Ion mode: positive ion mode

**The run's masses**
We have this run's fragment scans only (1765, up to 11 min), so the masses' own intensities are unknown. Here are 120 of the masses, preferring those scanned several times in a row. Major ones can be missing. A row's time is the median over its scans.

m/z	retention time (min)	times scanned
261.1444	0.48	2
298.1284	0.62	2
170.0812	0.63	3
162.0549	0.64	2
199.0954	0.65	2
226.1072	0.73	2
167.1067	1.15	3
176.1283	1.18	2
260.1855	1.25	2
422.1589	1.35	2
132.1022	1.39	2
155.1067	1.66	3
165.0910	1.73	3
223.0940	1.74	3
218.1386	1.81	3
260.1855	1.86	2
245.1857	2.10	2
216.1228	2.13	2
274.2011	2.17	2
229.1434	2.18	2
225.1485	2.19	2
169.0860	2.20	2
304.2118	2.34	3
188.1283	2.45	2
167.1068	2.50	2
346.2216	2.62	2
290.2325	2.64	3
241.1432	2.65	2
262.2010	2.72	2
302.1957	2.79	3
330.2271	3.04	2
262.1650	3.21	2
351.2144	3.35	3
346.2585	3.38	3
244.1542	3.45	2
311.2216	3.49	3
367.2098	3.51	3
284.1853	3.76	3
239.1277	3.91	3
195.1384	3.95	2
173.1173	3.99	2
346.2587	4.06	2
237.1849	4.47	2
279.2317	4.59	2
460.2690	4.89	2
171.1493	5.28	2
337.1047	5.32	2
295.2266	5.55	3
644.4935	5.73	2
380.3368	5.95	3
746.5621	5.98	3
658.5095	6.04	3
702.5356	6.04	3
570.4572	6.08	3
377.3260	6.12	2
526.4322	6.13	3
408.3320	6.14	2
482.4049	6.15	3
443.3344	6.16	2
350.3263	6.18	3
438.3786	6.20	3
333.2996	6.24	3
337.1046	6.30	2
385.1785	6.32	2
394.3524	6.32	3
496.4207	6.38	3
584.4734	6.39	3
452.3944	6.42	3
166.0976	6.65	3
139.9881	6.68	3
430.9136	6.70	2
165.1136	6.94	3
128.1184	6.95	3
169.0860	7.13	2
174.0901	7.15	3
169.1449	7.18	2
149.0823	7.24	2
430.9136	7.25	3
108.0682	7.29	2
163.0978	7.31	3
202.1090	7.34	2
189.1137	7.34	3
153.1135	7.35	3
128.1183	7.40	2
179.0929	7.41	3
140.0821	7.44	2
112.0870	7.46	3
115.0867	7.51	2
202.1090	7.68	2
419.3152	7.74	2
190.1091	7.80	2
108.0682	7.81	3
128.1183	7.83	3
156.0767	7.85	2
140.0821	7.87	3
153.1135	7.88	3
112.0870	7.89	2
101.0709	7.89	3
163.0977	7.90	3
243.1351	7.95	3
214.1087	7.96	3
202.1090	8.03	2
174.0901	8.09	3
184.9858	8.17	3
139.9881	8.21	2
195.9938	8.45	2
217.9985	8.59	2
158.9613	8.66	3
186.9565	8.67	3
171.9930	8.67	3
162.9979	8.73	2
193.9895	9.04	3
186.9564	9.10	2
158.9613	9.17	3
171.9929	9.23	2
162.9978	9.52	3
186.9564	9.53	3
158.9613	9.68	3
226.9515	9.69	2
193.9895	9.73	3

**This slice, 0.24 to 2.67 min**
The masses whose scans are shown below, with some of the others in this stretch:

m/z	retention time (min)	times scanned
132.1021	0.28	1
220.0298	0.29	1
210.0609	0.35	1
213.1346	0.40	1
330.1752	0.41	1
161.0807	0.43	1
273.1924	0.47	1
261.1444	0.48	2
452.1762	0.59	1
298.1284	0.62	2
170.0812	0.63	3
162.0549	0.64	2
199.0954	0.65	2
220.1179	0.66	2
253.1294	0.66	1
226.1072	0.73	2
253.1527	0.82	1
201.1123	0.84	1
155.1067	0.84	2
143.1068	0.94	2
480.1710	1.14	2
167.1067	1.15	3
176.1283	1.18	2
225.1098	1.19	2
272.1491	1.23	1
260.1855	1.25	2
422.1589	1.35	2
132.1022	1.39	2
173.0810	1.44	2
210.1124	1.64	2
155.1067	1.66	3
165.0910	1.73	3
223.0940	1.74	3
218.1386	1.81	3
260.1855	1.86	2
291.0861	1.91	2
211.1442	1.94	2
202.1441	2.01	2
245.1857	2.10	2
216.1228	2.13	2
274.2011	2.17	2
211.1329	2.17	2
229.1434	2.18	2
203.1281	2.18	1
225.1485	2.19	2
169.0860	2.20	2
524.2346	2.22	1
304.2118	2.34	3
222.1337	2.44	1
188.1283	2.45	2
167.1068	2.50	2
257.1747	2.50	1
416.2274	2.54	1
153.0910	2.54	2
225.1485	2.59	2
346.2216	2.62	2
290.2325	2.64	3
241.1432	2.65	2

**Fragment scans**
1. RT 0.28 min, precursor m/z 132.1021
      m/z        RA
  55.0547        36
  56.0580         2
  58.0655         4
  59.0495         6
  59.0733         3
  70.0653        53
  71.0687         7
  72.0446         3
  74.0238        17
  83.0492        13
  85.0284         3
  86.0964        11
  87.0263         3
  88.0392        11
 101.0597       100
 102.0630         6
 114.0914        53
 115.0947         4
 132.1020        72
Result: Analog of 3-Amino-2,2-dimethylpropanoic acid (CC(C)(CN)C(=O)O); mass difference +14.0157, +CH2. Formula C6H13NO2, [M+H]+. Reads as one more CH2 (methylated form or homolog). Treat the relationship as a lead only.
Assigned peaks: 132.1020 C6H14NO2+ (precursor) | 114.0914 C6H12NO+ loss of H2O | 101.0597 C5H9O2+ loss of CH5N | 86.0964 C5H12N+ loss of CH2O2 | 83.0492 C5H7O+ | 70.0653 C4H8N+ loss of C2H6O2 | 59.0495 C3H7O+ loss of C3H7NO | 55.0547 C4H7+ loss of C2H7NO2

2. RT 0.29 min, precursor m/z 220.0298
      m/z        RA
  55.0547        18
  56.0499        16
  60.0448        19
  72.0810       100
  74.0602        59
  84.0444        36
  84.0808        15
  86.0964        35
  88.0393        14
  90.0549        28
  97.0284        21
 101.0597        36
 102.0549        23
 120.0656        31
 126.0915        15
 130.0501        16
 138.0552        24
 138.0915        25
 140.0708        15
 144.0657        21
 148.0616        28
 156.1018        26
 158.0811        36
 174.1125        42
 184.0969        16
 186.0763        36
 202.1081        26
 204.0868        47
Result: Small ions: 148.0616 C6H6N5+, 60.0448 C2H6NO+, 56.0499 C3H6N+, 55.0547 C4H7+.

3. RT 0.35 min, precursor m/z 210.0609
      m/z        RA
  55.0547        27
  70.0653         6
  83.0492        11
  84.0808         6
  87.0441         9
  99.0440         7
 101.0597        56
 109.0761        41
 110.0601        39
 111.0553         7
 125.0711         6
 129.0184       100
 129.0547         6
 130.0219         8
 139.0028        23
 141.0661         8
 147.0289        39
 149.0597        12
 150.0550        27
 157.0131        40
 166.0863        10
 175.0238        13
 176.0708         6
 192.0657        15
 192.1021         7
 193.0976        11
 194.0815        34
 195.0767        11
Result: Ion formula C6H12NO7+; adduct and structure open. Confidence 0.94.
Assigned peaks: 175.0238 C6H7O6+ loss of H2O + NH3 | 157.0131 C6H5O5+ loss of 2 H2O + NH3 | 147.0289 C5H7O5+ loss of CH5NO2 | 129.0184 C5H5O4+ | 101.0597 C5H9O2+ | 99.0440 C5H7O2+ | 87.0441 C4H7O2+ | 83.0492 C5H7O+ | 55.0547 C4H7+
Possible structures for C6H8O7 [M+NH4]+ (probability): Citric acid, O=C(O)CC(O)(CC(=O)O)C(=O)O, p=0.35 | something else, p=0.65

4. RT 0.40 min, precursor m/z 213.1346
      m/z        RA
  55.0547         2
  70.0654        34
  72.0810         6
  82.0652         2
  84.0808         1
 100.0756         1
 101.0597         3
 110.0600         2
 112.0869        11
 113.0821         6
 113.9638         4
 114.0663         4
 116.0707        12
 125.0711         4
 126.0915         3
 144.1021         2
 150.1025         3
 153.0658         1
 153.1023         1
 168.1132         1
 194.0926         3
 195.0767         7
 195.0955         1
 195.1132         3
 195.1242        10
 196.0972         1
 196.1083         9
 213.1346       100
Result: Ion C9H17N4O2+, likely [M+H]+ of C9H16N4O2; structure open. Confidence 0.83.
Assigned peaks: 213.1346 C9H17N4O2+ (precursor) | 196.1083 C9H14N3O2+ loss of NH3 | 195.1242 C9H15N4O+ loss of H2O | 150.1025 C8H12N3+ loss of CH5NO2 | 144.1021 C7H14NO2+ loss of C2H3N3 | 126.0915 C7H12NO+ loss of C2H5N3O | 125.0711 C6H9N2O+ loss of C3H8N2O | 116.0707 C5H10NO2+ loss of C4H7N3 | 114.0663 C4H8N3O+ loss of C5H9NO | 113.0821 C4H9N4+ | 112.0869 C5H10N3+ | 110.0600 C6H8NO+ | 101.0597 C5H9O2+ | 100.0756 C5H10NO+ | 84.0808 C5H10N+ | 82.0652 C5H8N+ | 72.0810 C4H10N+ | 70.0654 C4H8N+ | 55.0547 C4H7+

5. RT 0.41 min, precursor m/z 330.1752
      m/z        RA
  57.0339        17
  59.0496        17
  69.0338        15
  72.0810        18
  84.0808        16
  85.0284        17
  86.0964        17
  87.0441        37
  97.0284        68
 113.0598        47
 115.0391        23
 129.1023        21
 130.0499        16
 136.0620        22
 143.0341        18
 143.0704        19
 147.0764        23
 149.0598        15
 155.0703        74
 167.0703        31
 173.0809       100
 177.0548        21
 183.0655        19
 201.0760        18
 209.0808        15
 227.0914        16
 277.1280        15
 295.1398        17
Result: Ion C12H28NO9+, likely [M+NH4]+ of C12H24O9; structure open. Confidence 0.93.
Assigned peaks: 295.1398 C12H23O8+ loss of H2O + NH3 | 277.1280 C12H21O7+ loss of 2 H2O + NH3 | 227.0914 C11H15O5+ | 201.0760 C9H13O5+ | 183.0655 C9H11O4+ | 177.0548 C10H9O3+ | 173.0809 C8H13O4+ | 167.0703 C9H11O3+ | 155.0703 C8H11O3+ | 149.0598 C9H9O2+ | 143.0704 C7H11O3+ | 143.0341 C6H7O4+ | 115.0391 C5H7O3+ | 113.0598 C6H9O2+ | 97.0284 C5H5O2+ | 87.0441 C4H7O2+ | 85.0284 C4H5O2+ | 69.0338 C4H5O+ | 59.0496 C3H7O+ | 57.0339 C3H5O+

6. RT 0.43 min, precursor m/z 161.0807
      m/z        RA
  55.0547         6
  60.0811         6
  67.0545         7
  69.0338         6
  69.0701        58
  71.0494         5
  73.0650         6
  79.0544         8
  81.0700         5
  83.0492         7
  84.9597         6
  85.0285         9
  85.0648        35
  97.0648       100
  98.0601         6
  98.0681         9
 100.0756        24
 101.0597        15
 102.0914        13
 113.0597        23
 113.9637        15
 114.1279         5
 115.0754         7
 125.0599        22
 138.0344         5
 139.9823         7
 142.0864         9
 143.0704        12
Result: Ion C7H13O4+, likely [M+H]+ of C7H12O4; structure open. Confidence 0.97.
Assigned peaks: 143.0704 C7H11O3+ loss of H2O | 125.0599 C7H9O2+ loss of 2 H2O | 115.0754 C6H11O2+ loss of CH2O2 | 113.0597 C6H9O2+ loss of CH4O2 | 101.0597 C5H9O2+ loss of C2H4O2 | 97.0648 C6H9O+ loss of CH2O2 + H2O | 85.0648 C5H9O+ loss of C2H4O3 | 85.0285 C4H5O2+ loss of C3H8O2 | 83.0492 C5H7O+ loss of C2H6O3 | 81.0700 C6H9+ loss of CH4O4 | 79.0544 C6H7+ | 73.0650 C4H9O+ loss of C3H4O3 | 71.0494 C4H7O+ loss of C3H6O3 | 69.0701 C5H9+ loss of C2H4O4 | 69.0338 C4H5O+ loss of C3H8O3 | 67.0545 C5H7+ loss of C2H6O4 | 55.0547 C4H7+

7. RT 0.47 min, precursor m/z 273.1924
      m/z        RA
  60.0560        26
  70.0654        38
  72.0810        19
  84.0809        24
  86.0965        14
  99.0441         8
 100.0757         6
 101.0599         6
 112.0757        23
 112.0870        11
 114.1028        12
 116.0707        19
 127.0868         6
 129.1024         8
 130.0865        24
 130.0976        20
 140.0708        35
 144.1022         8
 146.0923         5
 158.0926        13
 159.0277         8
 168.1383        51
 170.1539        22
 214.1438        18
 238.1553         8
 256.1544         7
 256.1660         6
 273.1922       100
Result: Ion formula probably C12H25N4O3+. Confidence 0.57.
Assigned peaks: 273.1922 C12H25N4O3+ (precursor) | 256.1660 C12H22N3O3+ loss of NH3 | 238.1553 C12H20N3O2+ loss of H2O + NH3 | 214.1438 C11H20NO3+ loss of CH5N3 | 170.1539 C10H20NO+ | 168.1383 C10H18NO+ | 158.0926 C6H12N3O2+ | 146.0923 C5H12N3O2+ | 144.1022 C7H14NO2+ | 140.0708 C7H10NO2+ | 130.0976 C5H12N3O+ | 130.0865 C6H12NO2+ | 129.1024 C6H13N2O+ | 127.0868 C6H11N2O+ | 116.0707 C5H10NO2+ | 114.1028 C5H12N3+ | 112.0870 C5H10N3+ | 112.0757 C6H10NO+ | 101.0599 C5H9O2+ | 100.0757 C5H10NO+ | 99.0441 C5H7O2+ | 86.0965 C5H12N+ | 84.0809 C5H10N+ | 72.0810 C4H10N+ | 70.0654 C4H8N+

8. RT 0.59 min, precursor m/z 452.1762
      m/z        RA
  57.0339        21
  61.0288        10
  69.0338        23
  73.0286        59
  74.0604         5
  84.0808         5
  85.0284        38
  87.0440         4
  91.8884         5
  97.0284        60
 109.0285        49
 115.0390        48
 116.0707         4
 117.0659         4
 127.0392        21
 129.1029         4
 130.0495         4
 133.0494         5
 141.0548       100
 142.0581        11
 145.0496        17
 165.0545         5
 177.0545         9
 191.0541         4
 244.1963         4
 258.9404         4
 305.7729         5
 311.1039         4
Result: Ion formula C18H30NO12+; adduct and structure open. Confidence 1.00.
Assigned peaks: 177.0545 C10H9O3+ | 165.0545 C9H9O3+ | 145.0496 C6H9O4+ | 141.0548 C7H9O3+ | 133.0494 C5H9O4+ | 127.0392 C6H7O3+ | 115.0390 C5H7O3+ | 109.0285 C6H5O2+ | 97.0284 C5H5O2+ | 87.0440 C4H7O2+ | 85.0284 C4H5O2+ | 73.0286 C3H5O2+ | 69.0338 C4H5O+ | 61.0288 C2H5O2+ | 57.0339 C3H5O+

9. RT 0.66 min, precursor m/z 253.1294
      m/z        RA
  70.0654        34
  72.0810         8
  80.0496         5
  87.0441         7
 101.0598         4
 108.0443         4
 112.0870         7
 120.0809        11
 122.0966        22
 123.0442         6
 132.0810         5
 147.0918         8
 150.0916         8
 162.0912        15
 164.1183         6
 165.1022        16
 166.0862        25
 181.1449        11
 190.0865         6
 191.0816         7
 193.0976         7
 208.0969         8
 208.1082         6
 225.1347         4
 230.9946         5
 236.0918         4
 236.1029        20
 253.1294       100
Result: Ion C11H17N4O3+, likely [M+H]+ of C11H16N4O3; structure open. Confidence 0.84.
Assigned peaks: 253.1294 C11H17N4O3+ (precursor) | 236.1029 C11H14N3O3+ loss of NH3 | 225.1347 C10H17N4O2+ loss of CO | 208.1082 C10H14N3O2+ loss of CH3NO | 193.0976 C10H13N2O2+ loss of CH4N2O | 191.0816 C10H11N2O2+ loss of CH6N2O | 181.1449 C9H17N4+ loss of C2O3 | 166.0862 C9H12NO2+ loss of C2H5N3O | 165.1022 C9H13N2O+ loss of C2H4N2O2 | 164.1183 C9H14N3+ loss of C2H3NO3 | 162.0912 C10H12NO+ loss of CH5N3O2 | 150.0916 C9H12NO+ | 147.0918 C9H11N2+ | 132.0810 C9H10N+ | 123.0442 C7H7O2+ | 122.0966 C8H12N+ | 120.0809 C8H10N+ | 112.0870 C5H10N3+ | 108.0443 C6H6NO+ | 101.0598 C5H9O2+ | 87.0441 C4H7O2+ | 80.0496 C5H6N+ | 72.0810 C4H10N+ | 70.0654 C4H8N+

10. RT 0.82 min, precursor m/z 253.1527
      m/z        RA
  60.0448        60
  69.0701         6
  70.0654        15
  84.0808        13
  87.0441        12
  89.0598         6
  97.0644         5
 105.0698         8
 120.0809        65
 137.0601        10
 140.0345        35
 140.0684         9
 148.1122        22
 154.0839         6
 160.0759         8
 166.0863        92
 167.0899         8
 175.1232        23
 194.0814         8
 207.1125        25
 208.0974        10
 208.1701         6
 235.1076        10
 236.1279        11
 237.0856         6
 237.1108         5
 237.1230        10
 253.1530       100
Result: Ion C11H22N2NaO3+, likely [M+Na]+ of C11H22N2O3; structure open. Confidence 0.95. Likely class: Carboxylic acids and derivatives.
Assigned peaks: 253.1530 C11H22N2NaO3+ (precursor) | 175.1232 C11H15N2+ | 166.0863 C9H12NO2+ | 154.0839 C6H13NNaO2+ loss of C5H9NO | 148.1122 C10H14N+ | 140.0684 C5H11NNaO2+ | 137.0601 C8H9O2+ | 120.0809 C8H10N+ | 105.0698 C8H9+ | 97.0644 C6H9O+ | 87.0441 C4H7O2+ | 84.0808 C5H10N+ | 70.0654 C4H8N+ | 69.0701 C5H9+ | 60.0448 C2H6NO+
Possible structures for C11H22N2O3 [M+Na]+ (probability): ValylIsoleucine, CCC(C)C(NC(=O)C(N)C(C)C)C(=O)O, p=0.05 | Valylleucine, CC(C)CC(NC(=O)C(N)C(C)C)C(=O)O, p=0.04 | H-Ile-Val-OH, CCC(C)C(N)C(=O)NC(C(=O)O)C(C)C, p=0.03 | Leucylvaline, CC(C)CC(N)C(=O)NC(C(=O)O)C(C)C, p=0.03 | something else, p=0.85

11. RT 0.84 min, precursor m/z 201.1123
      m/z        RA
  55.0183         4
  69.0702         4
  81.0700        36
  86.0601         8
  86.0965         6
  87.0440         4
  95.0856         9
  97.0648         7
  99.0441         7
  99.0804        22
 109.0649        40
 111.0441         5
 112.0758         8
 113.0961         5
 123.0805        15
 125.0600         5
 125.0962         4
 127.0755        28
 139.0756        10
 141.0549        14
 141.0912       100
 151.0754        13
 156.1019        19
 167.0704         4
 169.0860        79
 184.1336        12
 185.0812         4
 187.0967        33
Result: Ion formula probably C10H17O4+. The call may need more than this one scan. Confidence 0.84.
Assigned peaks: 187.0967 C9H15O4+ loss of CH2 | 185.0812 C9H13O4+ loss of CH4 | 169.0860 C9H13O3+ loss of CH4O | 151.0754 C9H11O2+ | 141.0912 C8H13O2+ loss of C2H4O2 | 141.0549 C7H9O3+ loss of C3H8O | 139.0756 C8H11O2+ loss of C2H6O2 | 127.0755 C7H11O2+ loss of C3H6O2 | 125.0600 C7H9O2+ loss of C3H8O2 | 123.0805 C8H11O+ loss of C2H6O3 | 113.0961 C7H13O+ loss of C3H4O3 | 111.0441 C6H7O2+ loss of C4H10O2 | 109.0649 C7H9O+ loss of C3H8O3 | 99.0804 C6H11O+ | 99.0441 C5H7O2+ | 97.0648 C6H9O+ | 95.0856 C7H11+ | 87.0440 C4H7O2+ | 81.0700 C6H9+ | 55.0183 C3H3O+

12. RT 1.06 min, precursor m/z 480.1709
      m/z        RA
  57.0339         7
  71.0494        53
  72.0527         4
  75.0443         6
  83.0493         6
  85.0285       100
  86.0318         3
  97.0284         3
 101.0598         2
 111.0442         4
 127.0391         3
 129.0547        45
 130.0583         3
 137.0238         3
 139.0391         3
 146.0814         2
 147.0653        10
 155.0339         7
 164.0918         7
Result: Ion C19H30NO13+, likely [M+NH4]+ of C19H26O13; structure open. Confidence 0.99. Likely class: Organooxygen compounds.
Assigned peaks: 164.0918 C6H14NO4+ | 155.0339 C7H7O4+ | 147.0653 C6H11O4+ | 129.0547 C6H9O3+ | 111.0442 C6H7O2+ | 85.0285 C4H5O2+ | 83.0493 C5H7O+ | 75.0443 C3H7O2+ | 71.0494 C4H7O+ | 57.0339 C3H5O+

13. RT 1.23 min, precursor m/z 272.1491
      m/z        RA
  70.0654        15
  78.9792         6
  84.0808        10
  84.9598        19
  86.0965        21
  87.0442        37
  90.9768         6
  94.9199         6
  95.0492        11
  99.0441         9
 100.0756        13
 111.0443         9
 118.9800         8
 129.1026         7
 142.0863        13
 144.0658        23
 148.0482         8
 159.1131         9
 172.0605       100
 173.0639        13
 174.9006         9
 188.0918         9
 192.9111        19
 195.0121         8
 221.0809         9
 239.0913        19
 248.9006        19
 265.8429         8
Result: Ion formula C13H22NO5+; adduct and structure open. Confidence 0.96.
Assigned peaks: 188.0918 C8H14NO4+ loss of C5H8O | 172.0605 C7H10NO4+ | 144.0658 C6H10NO3+ | 142.0863 C7H12NO2+ | 111.0443 C6H7O2+ | 100.0756 C5H10NO+ | 99.0441 C5H7O2+ | 95.0492 C6H7O+ | 87.0442 C4H7O2+ | 86.0965 C5H12N+ | 84.0808 C5H10N+ | 70.0654 C4H8N+

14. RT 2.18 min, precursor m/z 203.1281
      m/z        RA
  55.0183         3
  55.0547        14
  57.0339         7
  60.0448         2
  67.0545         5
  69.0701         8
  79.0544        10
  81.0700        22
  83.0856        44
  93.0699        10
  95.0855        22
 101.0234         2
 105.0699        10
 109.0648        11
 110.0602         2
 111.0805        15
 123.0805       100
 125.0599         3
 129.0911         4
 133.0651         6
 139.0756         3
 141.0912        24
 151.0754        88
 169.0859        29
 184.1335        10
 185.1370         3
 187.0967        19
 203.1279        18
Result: Ion formula C10H19O4+; adduct and structure open. Confidence 0.98.
Assigned peaks: 203.1279 C10H19O4+ (precursor) | 187.0967 C9H15O4+ loss of CH4 | 169.0859 C9H13O3+ | 151.0754 C9H11O2+ | 141.0912 C8H13O2+ loss of C2H6O2 | 133.0651 C9H9O+ | 123.0805 C8H11O+ | 111.0805 C7H11O+ loss of C3H8O3 | 109.0648 C7H9O+ | 105.0699 C8H9+ | 95.0855 C7H11+ | 93.0699 C7H9+ | 83.0856 C6H11+ | 81.0700 C6H9+ | 79.0544 C6H7+ | 69.0701 C5H9+ | 67.0545 C5H7+ | 57.0339 C3H5O+ | 55.0547 C4H7+

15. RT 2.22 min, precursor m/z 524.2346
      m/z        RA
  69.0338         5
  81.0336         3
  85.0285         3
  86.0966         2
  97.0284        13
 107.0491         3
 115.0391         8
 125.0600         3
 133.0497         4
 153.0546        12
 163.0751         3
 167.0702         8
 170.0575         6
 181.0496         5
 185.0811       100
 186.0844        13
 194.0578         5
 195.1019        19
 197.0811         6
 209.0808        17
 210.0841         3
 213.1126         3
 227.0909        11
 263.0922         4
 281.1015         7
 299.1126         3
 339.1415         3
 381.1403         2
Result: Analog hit: 2-[(3,4,5-trihydroxyoxan-2-yl)oxymethyl]-6-(3,4,5-trimethoxyphenoxy)oxane-3,4,5-triol | COc1cc(OC2OC(COC3OCC(O)C(O)C3O)C(O)C(O)C2O)cc(OC)c1OC | [M+NH4]+ | delta +28.0313 | +C2H4. Likely C22H34O13, observed as [M+NH4]+. The link is tentative.
Assigned peaks: 299.1126 C14H19O7+ | 281.1015 C14H17O6+ | 263.0922 C14H15O5+ | 227.0909 C11H15O5+ | 213.1126 C11H17O4+ | 209.0808 C11H13O4+ | 197.0811 C10H13O4+ | 195.1019 C11H15O3+ | 185.0811 C9H13O4+ | 167.0702 C9H11O3+ | 153.0546 C8H9O3+ | 133.0497 C5H9O4+ | 125.0600 C7H9O2+ | 115.0391 C5H7O3+ | 97.0284 C5H5O2+ | 85.0285 C4H5O2+ | 81.0336 C5H5O+ | 69.0338 C4H5O+

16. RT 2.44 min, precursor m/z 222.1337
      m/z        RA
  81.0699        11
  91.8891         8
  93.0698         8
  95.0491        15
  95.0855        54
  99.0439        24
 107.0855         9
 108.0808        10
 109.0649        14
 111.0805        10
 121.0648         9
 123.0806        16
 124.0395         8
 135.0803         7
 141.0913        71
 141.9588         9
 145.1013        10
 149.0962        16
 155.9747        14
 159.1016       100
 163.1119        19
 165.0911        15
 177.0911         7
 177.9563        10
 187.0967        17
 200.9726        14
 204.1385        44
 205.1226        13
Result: Ion C9H20NO5+, likely [M+NH4]+ of C9H16O5; structure open. Confidence 0.93.
Assigned peaks: 187.0967 C9H15O4+ loss of H2O + NH3 | 159.1016 C8H15O3+ loss of CH5NO2 | 141.0913 C8H13O2+ | 123.0806 C8H11O+ | 121.0648 C8H9O+ | 111.0805 C7H11O+ | 109.0649 C7H9O+ | 107.0855 C8H11+ | 99.0439 C5H7O2+ | 95.0855 C7H11+ | 95.0491 C6H7O+ | 93.0698 C7H9+ | 81.0699 C6H9+

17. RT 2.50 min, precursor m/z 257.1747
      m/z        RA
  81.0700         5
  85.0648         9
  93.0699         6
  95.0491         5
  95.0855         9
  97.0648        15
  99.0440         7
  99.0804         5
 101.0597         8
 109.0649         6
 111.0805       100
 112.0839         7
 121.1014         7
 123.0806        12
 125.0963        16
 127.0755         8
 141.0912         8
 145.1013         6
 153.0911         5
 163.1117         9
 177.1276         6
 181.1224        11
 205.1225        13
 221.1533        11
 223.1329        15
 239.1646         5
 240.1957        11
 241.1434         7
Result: Ion formula C14H25O4+; adduct and structure open. Confidence 0.98.
Assigned peaks: 241.1434 C13H21O4+ loss of CH4 | 239.1646 C14H23O3+ loss of H2O | 223.1329 C13H19O3+ | 221.1533 C14H21O2+ loss of 2 H2O | 205.1225 C13H17O2+ | 181.1224 C11H17O2+ loss of C3H8O2 | 177.1276 C12H17O+ | 163.1117 C11H15O+ | 153.0911 C9H13O2+ | 145.1013 C11H13+ | 141.0912 C8H13O2+ | 127.0755 C7H11O2+ | 125.0963 C8H13O+ | 123.0806 C8H11O+ | 121.1014 C9H13+ | 111.0805 C7H11O+ | 109.0649 C7H9O+ | 101.0597 C5H9O2+ | 99.0804 C6H11O+ | 99.0440 C5H7O2+ | 97.0648 C6H9O+ | 95.0855 C7H11+ | 95.0491 C6H7O+ | 93.0699 C7H9+ | 85.0648 C5H9O+ | 81.0700 C6H9+

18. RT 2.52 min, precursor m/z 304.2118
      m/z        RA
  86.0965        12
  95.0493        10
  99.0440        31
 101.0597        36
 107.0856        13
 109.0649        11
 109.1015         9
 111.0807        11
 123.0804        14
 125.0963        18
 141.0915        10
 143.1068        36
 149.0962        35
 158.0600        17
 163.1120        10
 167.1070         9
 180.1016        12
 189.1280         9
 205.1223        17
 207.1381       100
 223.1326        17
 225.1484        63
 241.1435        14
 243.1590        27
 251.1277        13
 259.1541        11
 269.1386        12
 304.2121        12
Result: Ion C15H30NO5+, likely [M+NH4]+ of C15H26O5; structure open. Confidence 0.80.
Assigned peaks: 304.2121 C15H30NO5+ (precursor) | 259.1541 C13H23O5+ loss of C2H7N | 243.1590 C13H23O4+ loss of C2H7NO | 241.1435 C13H21O4+ | 225.1484 C13H21O3+ | 223.1326 C13H19O3+ | 207.1381 C13H19O2+ | 205.1223 C13H17O2+ | 189.1280 C13H17O+ | 167.1070 C10H15O2+ | 163.1120 C11H15O+ | 149.0962 C10H13O+ | 143.1068 C8H15O2+ | 141.0915 C8H13O2+ | 125.0963 C8H13O+ | 123.0804 C8H11O+ | 111.0807 C7H11O+ | 109.1015 C8H13+ | 109.0649 C7H9O+ | 107.0856 C8H11+ | 101.0597 C5H9O2+ | 99.0440 C5H7O2+ | 95.0493 C6H7O+

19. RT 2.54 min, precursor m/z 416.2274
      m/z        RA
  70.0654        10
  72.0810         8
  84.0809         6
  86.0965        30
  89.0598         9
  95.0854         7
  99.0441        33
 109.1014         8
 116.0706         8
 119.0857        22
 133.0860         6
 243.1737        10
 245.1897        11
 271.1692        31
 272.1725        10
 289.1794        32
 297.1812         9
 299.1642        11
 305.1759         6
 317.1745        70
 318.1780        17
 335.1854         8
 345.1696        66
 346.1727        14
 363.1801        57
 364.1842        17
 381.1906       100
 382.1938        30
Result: Ion formula C20H34NO8+; adduct and structure open. Confidence 0.99.
Assigned peaks: 381.1906 C20H29O7+ loss of H2O + NH3 | 363.1801 C20H27O6+ loss of 2 H2O + NH3 | 345.1696 C20H25O5+ | 335.1854 C19H27O5+ | 317.1745 C19H25O4+ | 299.1642 C19H23O3+ | 289.1794 C18H25O3+ | 271.1692 C18H23O2+ | 245.1897 C17H25O+ | 243.1737 C17H23O+ | 133.0860 C6H13O3+ | 119.0857 C9H11+ | 109.1014 C8H13+ | 99.0441 C5H7O2+ | 95.0854 C7H11+ | 89.0598 C4H9O2+

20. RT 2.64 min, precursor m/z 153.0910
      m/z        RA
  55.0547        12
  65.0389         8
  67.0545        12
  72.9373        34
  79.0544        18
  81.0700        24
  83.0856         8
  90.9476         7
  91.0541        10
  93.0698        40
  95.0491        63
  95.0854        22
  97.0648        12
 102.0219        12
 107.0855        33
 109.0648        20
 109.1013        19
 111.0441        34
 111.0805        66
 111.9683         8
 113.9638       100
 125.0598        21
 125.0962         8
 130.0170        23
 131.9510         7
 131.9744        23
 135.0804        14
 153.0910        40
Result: Ion C9H13O2+, likely [M+H]+ of C9H12O2; structure open. Confidence 0.79.
Assigned peaks: 153.0910 C9H13O2+ (precursor) | 135.0804 C9H11O+ loss of H2O | 125.0962 C8H13O+ loss of CO | 125.0598 C7H9O2+ loss of C2H4 | 111.0805 C7H11O+ loss of C2H2O | 111.0441 C6H7O2+ loss of C3H6 | 109.1013 C8H13+ loss of CO2 | 109.0648 C7H9O+ loss of C2H4O | 107.0855 C8H11+ loss of CH2O2 | 97.0648 C6H9O+ loss of C3H4O | 95.0854 C7H11+ loss of C2H2O2 | 95.0491 C6H7O+ loss of C3H6O | 93.0698 C7H9+ loss of C2H4O2 | 91.0541 C7H7+ loss of C2H6O2 | 83.0856 C6H11+ loss of C3H2O2 | 81.0700 C6H9+ loss of C3H4O2 | 79.0544 C6H7+ loss of C3H6O2 | 67.0545 C5H7+ loss of C4H6O2 | 65.0389 C5H5+ loss of C4H8O2 | 55.0547 C4H7+ loss of C5H6O2
Possible structures for C9H12O2 [M+H]+ (probability): 2-Propenyl 2,4-hexadienoate, C=CCOC(=O)C=CC=CC, p=0.08 | 4-(5-methyl-2-furanyl)-2-butanone, CC(=O)CCc1ccc(C)o1, p=0.03 | something else, p=0.89

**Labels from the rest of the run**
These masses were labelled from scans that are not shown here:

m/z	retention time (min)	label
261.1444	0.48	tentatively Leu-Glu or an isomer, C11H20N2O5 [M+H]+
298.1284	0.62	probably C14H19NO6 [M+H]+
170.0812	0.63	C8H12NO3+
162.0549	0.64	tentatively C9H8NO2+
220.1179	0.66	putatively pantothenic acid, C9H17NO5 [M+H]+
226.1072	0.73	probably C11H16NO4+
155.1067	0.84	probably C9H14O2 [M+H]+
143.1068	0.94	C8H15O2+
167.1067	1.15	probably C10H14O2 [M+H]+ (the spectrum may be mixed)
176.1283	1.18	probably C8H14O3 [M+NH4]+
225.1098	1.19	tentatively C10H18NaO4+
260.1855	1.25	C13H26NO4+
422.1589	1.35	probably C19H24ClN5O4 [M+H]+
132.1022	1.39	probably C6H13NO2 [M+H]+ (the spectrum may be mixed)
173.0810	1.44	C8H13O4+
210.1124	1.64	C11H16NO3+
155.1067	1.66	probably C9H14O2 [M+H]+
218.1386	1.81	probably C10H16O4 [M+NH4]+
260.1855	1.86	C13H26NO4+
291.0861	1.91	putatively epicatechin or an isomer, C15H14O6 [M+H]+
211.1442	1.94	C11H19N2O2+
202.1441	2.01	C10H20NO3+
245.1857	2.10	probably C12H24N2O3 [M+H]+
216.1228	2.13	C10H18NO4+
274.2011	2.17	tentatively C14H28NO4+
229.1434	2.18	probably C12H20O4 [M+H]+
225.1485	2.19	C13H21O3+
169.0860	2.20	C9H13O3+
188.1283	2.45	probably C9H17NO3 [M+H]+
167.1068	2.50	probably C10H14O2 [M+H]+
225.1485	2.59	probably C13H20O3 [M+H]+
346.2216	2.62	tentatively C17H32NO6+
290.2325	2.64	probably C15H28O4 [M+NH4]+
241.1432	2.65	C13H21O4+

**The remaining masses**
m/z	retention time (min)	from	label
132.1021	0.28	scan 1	probably C6H13NO2 [M+H]+
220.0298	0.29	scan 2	unassigned
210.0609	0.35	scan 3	C6H12NO7+
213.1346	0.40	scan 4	probably C9H16N4O2 [M+H]+
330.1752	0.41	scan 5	probably C12H24O9 [M+NH4]+
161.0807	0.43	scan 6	probably C7H12O4 [M+H]+
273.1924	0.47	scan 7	tentatively C12H25N4O3+
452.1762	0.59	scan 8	C18H30NO12+
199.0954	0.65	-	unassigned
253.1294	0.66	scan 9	probably C11H16N4O3 [M+H]+
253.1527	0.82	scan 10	probably C11H22N2O3 [M+Na]+
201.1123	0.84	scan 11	tentatively C10H17O4+
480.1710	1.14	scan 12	probably C19H26O13 [M+NH4]+
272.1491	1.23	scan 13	C13H22NO5+
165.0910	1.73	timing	probably [M+H-2H2O]+ of the molecule that gives 218.1386 (C10H16O4)
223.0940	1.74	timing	probably [M+Na]+ of the molecule that gives 218.1386 (C10H16O4)
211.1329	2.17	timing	probably [M+H-H2O]+ of the molecule that gives 229.1434 (C12H20O4)
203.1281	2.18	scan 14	C10H19O4+
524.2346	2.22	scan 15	probably C22H34O13 [M+NH4]+
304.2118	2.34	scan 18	probably C15H26O5 [M+NH4]+
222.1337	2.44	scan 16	probably C9H16O5 [M+NH4]+
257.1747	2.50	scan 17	C14H25O4+
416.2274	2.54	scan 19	C20H34NO8+
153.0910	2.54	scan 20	probably C9H12O2 [M+H]+

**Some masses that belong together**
- At 1.81 min, 3 masses probably come from one molecule, C10H16O4: 218.1386 [M+NH4]+, 223.0940 [M+Na]+ and 165.0910 [M+H-2H2O]+.
- At 2.18 min, 2 masses probably come from one molecule, C12H20O4: 229.1434 [M+H]+ and 211.1329 [M+H-H2O]+.